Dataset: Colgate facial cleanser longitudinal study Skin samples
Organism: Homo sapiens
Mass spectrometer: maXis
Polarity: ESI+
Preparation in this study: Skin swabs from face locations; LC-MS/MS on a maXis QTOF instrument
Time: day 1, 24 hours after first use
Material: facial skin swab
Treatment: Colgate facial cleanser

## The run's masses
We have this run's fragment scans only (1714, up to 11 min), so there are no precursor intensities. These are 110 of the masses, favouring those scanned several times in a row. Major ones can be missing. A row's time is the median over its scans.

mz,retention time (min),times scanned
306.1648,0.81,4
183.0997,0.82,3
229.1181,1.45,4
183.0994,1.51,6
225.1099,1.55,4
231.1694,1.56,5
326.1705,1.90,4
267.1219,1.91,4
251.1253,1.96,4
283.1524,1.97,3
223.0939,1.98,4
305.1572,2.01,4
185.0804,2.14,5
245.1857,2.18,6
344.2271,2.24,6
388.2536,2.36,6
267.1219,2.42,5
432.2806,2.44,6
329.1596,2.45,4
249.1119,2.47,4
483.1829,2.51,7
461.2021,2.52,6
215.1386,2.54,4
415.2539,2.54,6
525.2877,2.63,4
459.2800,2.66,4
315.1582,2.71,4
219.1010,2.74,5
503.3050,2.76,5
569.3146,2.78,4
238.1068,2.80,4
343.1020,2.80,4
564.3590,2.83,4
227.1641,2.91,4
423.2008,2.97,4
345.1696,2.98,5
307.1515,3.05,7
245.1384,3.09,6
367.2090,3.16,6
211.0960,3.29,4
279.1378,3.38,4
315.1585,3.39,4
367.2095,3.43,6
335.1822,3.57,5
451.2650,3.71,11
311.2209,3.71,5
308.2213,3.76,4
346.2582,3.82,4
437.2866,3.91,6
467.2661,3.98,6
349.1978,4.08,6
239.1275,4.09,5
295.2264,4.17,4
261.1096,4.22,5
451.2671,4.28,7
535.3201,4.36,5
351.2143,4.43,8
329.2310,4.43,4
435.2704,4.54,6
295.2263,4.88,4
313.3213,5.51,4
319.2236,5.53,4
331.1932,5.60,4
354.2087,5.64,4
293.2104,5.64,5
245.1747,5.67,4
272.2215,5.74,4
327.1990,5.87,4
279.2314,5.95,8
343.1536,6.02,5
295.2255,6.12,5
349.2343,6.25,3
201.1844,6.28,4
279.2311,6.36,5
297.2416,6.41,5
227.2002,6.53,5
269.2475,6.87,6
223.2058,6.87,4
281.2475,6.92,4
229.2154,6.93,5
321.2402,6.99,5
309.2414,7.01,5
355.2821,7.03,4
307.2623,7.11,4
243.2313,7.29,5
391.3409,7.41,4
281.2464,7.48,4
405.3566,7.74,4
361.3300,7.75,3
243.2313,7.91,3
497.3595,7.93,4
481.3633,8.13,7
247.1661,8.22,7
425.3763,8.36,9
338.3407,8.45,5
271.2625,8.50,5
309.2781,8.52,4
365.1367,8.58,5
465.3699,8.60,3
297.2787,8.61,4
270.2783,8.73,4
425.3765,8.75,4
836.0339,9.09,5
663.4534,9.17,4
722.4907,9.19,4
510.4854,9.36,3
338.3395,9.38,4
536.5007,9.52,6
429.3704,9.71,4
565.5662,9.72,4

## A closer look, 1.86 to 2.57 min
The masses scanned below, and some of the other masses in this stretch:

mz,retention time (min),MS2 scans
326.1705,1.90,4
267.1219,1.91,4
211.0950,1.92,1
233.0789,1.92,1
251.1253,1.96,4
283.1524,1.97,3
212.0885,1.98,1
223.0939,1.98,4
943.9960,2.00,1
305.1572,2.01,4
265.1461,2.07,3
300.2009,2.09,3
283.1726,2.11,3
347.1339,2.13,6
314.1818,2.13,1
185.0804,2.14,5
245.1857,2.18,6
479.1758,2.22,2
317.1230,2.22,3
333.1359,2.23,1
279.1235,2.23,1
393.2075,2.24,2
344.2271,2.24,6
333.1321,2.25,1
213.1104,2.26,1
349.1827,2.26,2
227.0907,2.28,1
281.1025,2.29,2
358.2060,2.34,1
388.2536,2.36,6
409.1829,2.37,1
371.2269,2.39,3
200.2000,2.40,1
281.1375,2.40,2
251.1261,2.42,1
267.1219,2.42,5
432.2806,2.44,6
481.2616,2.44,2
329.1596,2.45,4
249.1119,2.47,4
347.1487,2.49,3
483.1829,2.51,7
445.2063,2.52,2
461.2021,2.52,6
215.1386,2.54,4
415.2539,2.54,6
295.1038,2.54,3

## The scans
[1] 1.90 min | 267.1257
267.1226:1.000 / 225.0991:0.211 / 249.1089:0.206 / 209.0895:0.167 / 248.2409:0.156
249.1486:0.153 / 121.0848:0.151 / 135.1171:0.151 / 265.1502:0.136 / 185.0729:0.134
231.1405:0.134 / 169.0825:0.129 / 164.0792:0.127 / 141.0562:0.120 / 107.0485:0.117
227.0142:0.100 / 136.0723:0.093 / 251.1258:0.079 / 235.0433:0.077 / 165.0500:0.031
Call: Fragments with one fitting formula: 135.1171 C10H15+, 121.0848 C5H13O3+. Formula: undetermined. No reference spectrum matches.

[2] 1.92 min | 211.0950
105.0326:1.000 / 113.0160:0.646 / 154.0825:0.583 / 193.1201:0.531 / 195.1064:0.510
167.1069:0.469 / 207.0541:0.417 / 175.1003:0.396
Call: Tentative composition C11H15O4+. A better scan would help confirm this.

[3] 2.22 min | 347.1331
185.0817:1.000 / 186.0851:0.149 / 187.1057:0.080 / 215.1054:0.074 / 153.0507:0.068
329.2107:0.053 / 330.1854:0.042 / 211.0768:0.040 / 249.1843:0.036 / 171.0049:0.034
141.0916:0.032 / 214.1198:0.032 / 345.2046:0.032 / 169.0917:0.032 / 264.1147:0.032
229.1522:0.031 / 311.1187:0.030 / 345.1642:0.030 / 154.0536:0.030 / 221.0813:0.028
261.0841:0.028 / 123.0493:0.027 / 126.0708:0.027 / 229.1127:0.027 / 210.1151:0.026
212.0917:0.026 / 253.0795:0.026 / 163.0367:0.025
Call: Precursor loses C6H10O5 to 185.0817. C15H23O9+; most likely C15H22O9 as [M+H]+. No structure assigned. (p = 0.84)

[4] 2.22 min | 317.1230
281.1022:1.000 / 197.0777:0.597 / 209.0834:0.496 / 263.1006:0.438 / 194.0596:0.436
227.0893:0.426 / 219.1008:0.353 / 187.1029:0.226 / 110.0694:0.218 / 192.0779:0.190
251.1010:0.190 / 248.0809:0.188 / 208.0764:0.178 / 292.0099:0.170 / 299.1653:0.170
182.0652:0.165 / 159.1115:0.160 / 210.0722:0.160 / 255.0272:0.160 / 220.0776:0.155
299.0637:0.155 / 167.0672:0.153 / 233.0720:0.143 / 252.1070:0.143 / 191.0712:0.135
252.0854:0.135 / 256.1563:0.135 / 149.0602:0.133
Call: Precursor loses 2 H2O to 281.1022. The ion is C14H21O8+. A better scan would help confirm this. Some main peaks are unassigned, so the spectrum may be mixed.

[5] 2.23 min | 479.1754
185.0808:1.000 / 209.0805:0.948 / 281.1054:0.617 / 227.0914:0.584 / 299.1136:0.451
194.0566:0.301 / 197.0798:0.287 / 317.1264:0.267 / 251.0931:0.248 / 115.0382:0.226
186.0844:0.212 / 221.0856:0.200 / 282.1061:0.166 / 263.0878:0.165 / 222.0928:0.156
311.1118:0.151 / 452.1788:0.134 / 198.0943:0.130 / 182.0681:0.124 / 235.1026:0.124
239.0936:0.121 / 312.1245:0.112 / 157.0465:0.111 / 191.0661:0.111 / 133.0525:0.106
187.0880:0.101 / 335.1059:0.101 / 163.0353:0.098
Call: Precursor loses C6H12O6 to 299.1136. Peaks explained: 299.1136 C14H19O7+, 227.0914 C11H15O5+, 209.0805 C11H13O4+, 185.0808 C9H13O4+. [M+H]+ of C20H30O13; probably Kelampayoside A, COc1cc(OC2OC(COC3OCC(O)(CO)C3O)C(O)C(O)C2O)cc(OC)c1OC or a near isomer. (p = 0.85).
Ranked candidates for C20H30O13 [M+H]+:
Kelampayoside A, COc1cc(OC2OC(COC3OCC(O)(CO)C3O)C(O)C(O)C2O)cc(OC)c1OC, p=0.23
COc1cc(OC2OC(COC3OCC(O)C(O)C3O)C(O)C(O)C2O)cc(OC)c1OC, p=0.03
none of these, p=0.74

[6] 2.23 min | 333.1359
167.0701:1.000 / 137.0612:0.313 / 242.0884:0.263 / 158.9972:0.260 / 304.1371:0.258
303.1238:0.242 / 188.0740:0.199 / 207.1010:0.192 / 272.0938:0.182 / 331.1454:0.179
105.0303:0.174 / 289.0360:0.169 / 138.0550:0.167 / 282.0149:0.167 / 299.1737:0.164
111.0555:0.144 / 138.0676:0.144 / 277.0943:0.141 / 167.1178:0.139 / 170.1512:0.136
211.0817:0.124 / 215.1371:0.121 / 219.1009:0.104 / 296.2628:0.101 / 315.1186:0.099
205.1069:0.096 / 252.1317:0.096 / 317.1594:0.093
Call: The ion at 167.0701 would be the monomer if this is a proton-bound dimer. Precursor loses CH2O to 303.1238. Fragments with one fitting formula: 111.0555 C5H7N2O+. Formula: undetermined. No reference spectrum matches.

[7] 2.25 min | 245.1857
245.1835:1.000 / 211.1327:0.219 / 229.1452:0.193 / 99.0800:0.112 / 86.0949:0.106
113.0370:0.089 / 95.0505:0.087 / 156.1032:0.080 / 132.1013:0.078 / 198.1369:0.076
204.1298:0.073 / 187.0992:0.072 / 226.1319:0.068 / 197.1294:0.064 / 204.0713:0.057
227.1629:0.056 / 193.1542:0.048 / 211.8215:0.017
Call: The ion is C12H25N2O3+. A better scan would help confirm this.

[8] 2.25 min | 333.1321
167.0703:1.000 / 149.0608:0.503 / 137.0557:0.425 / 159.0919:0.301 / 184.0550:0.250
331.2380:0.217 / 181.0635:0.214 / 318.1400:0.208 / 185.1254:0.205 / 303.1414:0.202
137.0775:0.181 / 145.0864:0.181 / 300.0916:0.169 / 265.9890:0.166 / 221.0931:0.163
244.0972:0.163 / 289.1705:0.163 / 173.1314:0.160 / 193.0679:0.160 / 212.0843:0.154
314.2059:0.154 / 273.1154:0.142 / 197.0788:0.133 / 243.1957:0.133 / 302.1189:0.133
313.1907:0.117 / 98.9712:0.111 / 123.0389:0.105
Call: Tentative composition C18H21O6+. Some main peaks are unassigned, so the spectrum may be mixed.

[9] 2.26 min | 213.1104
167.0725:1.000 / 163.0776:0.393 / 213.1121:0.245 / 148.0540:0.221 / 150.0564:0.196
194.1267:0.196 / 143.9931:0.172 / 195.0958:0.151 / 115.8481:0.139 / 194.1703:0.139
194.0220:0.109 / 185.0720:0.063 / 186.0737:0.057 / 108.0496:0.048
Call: The ion is C11H17O4+. A better scan would help confirm this. Some main peaks are unassigned, so the spectrum may be mixed.

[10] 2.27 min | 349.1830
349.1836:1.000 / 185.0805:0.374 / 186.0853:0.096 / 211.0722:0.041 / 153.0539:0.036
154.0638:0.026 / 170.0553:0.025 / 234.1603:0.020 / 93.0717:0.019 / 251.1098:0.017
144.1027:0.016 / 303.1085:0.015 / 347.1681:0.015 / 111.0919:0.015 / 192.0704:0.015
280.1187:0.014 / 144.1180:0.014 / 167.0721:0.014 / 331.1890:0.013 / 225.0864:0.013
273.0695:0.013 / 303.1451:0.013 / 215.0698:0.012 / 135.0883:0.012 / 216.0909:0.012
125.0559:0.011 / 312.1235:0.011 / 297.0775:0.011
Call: Tentatively heptaethylene glycol, OCCOCCOCCOCCOCCOCCOCCO (C14H30O8, [M+Na]+). Another ion of the same compound would help confirm this. (p = 0.56)

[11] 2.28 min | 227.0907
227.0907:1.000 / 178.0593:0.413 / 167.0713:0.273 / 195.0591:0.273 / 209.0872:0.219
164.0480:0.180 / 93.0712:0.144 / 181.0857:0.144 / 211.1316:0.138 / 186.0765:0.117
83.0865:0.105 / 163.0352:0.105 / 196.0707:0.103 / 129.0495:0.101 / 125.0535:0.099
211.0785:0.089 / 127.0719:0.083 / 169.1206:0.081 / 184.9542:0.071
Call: Precursor loses CH2O2 to 181.0857. The ion is C11H15O5+. A better scan would help confirm this.

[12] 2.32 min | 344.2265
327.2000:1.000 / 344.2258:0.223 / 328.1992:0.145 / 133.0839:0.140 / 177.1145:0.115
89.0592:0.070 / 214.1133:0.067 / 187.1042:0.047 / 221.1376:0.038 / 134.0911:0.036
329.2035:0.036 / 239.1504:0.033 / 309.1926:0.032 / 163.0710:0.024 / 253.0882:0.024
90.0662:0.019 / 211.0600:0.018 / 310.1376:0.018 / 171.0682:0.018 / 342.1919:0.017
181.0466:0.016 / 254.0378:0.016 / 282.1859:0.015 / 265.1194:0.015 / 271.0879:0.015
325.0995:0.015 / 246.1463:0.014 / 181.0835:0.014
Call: Elutes with scan 10, and the two masses fit one molecule, C14H30O8, as [M+Na]+ there and [M+NH4]+ here. Precursor loses NH3 to 327.2000. Tentatively heptaethylene glycol, OCCOCCOCCOCCOCCOCCOCCO (C14H30O8, [M+NH4]+). A better scan would help confirm this. (p = 0.56).
Ranked candidates for C14H30O8 [M+NH4]+:
heptaethylene glycol, OCCOCCOCCOCCOCCOCCOCCO, p=0.56
none of these, p=0.44

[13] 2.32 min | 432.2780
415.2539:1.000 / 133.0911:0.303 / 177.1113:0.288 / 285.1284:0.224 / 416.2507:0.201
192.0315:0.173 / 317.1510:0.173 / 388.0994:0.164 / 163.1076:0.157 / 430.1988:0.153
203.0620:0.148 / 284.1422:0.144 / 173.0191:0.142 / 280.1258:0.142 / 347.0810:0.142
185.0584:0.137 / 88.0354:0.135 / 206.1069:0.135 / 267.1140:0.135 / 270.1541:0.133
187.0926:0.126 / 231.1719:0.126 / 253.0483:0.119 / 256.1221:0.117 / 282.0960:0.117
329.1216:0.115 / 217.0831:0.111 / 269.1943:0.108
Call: Precursor loses NH3 to 415.2539. The ion is C18H42NO10+. A better scan would help confirm this.

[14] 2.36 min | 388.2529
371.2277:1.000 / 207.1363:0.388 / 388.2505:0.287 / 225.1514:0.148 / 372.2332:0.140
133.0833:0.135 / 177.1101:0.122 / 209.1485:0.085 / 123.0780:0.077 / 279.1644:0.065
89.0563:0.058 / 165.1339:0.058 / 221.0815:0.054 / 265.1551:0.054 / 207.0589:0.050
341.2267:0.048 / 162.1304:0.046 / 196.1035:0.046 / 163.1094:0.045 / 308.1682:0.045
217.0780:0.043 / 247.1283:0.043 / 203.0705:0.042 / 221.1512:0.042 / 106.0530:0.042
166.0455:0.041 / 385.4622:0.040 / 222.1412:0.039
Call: Precursor loses NH3 to 371.2277. [M+NH4]+ of C16H34O9, probably Octaethylene glycol, OCCOCCOCCOCCOCCOCCOCCOCCO. A better scan would help confirm this. (p = 0.85).
Ranked candidates for C16H34O9 [M+NH4]+:
Octaethylene glycol, OCCOCCOCCOCCOCCOCCOCCOCCO, p=0.85
none of these, p=0.15

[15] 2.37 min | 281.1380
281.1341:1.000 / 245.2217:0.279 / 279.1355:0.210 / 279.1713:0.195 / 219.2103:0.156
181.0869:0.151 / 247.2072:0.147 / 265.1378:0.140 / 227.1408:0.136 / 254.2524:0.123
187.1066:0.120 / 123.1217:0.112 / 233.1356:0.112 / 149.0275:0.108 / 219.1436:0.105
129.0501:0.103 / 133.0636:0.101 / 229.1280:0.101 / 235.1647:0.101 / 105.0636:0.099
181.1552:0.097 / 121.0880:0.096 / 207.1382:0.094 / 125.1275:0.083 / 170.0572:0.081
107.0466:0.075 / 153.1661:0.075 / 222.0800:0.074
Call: Precursor loses CH4S to 233.1356, C2H2O3 to 207.1382. Formula: undetermined. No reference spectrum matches.

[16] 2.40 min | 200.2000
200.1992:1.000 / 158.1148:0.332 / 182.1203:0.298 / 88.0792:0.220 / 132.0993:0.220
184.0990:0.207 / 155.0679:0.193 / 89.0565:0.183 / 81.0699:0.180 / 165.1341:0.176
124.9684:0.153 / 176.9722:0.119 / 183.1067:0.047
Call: Tentative composition C12H26NO+.

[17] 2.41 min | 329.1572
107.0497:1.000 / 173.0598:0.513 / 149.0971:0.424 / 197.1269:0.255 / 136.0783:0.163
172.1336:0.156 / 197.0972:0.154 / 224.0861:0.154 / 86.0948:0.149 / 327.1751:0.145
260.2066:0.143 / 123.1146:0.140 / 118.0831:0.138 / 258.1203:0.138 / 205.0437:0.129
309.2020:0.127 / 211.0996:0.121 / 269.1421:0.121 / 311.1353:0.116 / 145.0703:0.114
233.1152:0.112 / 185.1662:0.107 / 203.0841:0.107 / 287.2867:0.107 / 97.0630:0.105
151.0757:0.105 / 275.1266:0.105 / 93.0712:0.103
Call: Precursor loses 3 H2O to 275.1266. Fragments with one fitting formula: 149.0971 C10H13O+, 107.0497 C7H7O+. Formula: undetermined. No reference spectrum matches.

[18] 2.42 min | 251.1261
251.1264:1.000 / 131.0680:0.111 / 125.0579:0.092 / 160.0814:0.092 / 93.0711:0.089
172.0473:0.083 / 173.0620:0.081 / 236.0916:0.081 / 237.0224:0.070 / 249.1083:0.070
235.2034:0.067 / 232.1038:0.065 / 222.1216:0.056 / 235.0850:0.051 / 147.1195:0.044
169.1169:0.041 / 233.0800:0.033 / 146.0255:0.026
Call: Tentative composition C12H20NaO4+. A better scan would help confirm this.

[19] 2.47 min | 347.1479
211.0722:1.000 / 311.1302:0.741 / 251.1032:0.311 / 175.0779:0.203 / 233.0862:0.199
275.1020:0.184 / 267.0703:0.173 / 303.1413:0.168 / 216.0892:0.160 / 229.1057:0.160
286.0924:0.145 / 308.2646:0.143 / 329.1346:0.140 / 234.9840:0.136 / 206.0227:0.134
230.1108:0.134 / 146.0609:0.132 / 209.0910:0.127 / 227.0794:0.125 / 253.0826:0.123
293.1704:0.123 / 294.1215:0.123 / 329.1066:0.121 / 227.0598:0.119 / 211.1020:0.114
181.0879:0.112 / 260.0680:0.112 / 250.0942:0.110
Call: The ion is C19H23O6+. A better scan would help confirm this. Some main peaks are unassigned, so the spectrum may be mixed.

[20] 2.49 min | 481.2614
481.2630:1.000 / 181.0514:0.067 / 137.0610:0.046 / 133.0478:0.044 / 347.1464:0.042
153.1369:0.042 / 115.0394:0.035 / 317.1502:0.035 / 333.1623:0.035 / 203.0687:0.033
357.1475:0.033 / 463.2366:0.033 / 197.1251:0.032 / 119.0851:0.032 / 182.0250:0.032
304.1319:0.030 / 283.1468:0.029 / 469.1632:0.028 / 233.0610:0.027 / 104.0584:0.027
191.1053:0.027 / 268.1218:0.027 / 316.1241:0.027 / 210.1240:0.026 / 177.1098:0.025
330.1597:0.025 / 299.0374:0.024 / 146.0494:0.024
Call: The ion is C20H42NaO11+. Another ion of the same compound would help confirm this.

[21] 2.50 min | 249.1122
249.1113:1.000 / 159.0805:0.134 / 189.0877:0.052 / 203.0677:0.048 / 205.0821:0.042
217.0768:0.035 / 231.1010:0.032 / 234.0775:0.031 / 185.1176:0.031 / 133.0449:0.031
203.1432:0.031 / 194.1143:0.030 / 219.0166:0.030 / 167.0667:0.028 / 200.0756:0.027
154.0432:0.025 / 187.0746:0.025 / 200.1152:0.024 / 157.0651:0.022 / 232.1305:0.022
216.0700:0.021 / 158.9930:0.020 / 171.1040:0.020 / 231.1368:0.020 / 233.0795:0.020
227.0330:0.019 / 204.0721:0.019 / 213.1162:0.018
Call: Precursor loses H2O to 231.1010. Tentative composition C14H17O4+.

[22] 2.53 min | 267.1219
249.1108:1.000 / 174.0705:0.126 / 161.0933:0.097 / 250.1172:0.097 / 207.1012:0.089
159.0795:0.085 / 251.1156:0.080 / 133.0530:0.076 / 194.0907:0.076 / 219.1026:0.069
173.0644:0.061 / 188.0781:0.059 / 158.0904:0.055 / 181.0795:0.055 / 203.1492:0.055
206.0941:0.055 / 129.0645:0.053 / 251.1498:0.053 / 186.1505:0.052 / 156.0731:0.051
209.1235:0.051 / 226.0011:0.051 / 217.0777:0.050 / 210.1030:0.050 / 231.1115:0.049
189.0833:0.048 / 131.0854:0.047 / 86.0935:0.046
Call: Precursor loses H2O to 249.1108. Tentative composition C14H19O5+. (p = 0.82)

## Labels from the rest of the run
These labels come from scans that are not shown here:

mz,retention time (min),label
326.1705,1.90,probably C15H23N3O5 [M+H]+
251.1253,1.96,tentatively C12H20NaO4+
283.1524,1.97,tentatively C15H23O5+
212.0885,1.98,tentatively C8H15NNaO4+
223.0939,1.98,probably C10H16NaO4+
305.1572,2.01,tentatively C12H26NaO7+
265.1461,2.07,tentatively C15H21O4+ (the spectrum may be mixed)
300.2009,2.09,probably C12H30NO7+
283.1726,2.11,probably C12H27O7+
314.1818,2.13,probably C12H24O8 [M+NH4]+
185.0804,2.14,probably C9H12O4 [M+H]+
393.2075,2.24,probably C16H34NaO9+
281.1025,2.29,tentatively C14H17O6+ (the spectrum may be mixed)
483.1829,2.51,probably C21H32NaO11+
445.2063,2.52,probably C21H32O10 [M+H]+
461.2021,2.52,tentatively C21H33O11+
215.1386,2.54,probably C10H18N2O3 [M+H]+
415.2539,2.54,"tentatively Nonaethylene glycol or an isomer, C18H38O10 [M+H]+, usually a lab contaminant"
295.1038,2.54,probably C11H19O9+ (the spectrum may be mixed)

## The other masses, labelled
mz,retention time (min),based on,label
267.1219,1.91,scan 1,unknown
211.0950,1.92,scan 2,tentatively C11H15O4+
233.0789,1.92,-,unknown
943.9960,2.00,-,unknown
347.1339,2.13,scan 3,probably C15H22O9 [M+H]+
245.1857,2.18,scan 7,probably C12H25N2O3+
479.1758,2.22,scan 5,"likely Kelampayoside A or an isomer, C20H30O13 [M+H]+"
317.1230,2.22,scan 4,probably C14H21O8+ (the spectrum may be mixed)
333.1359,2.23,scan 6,unknown
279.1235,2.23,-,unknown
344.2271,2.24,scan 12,"tentatively heptaethylene glycol, C14H30O8 [M+NH4]+, usually a lab contaminant"
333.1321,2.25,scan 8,tentatively C18H21O6+ (the spectrum may be mixed)
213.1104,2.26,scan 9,probably C11H17O4+ (the spectrum may be mixed)
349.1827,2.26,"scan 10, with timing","probably [M+Na]+ of the molecule that gives 344.2271 (tentatively heptaethylene glycol), usually a lab contaminant"
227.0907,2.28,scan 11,probably C11H15O5+
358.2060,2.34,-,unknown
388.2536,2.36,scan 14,"likely Octaethylene glycol, C16H34O9 [M+NH4]+, usually a lab contaminant"
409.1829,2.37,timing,"probably [M+K]+ of the molecule that gives 388.2536 (likely Octaethylene glycol), usually a lab contaminant"
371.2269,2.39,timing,"probably [M+H]+ of the molecule that gives 388.2536 (likely Octaethylene glycol), usually a lab contaminant"
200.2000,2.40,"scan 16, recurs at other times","tentatively C12H26NO+ (perhaps background, or a peak's tail)"
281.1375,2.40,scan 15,unknown
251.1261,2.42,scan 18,tentatively C12H20NaO4+
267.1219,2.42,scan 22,tentatively C14H19O5+
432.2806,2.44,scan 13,probably C18H42NO10+
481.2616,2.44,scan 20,probably C20H42NaO11+
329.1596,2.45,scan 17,unknown
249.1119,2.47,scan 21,tentatively C14H17O4+
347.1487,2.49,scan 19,probably C19H23O6+ (the spectrum may be mixed)

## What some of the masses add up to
- At 2.24 min, 2 masses probably come from one molecule, tentatively heptaethylene glycol (C14H30O8), usually a lab contaminant: 344.2271 [M+NH4]+ and 349.1827 [M+Na]+.
- At 2.36 min, 3 masses probably come from one molecule, likely Octaethylene glycol (C16H34O9), usually a lab contaminant: 388.2536 [M+NH4]+, 371.2269 [M+H]+ and 409.1829 [M+K]+.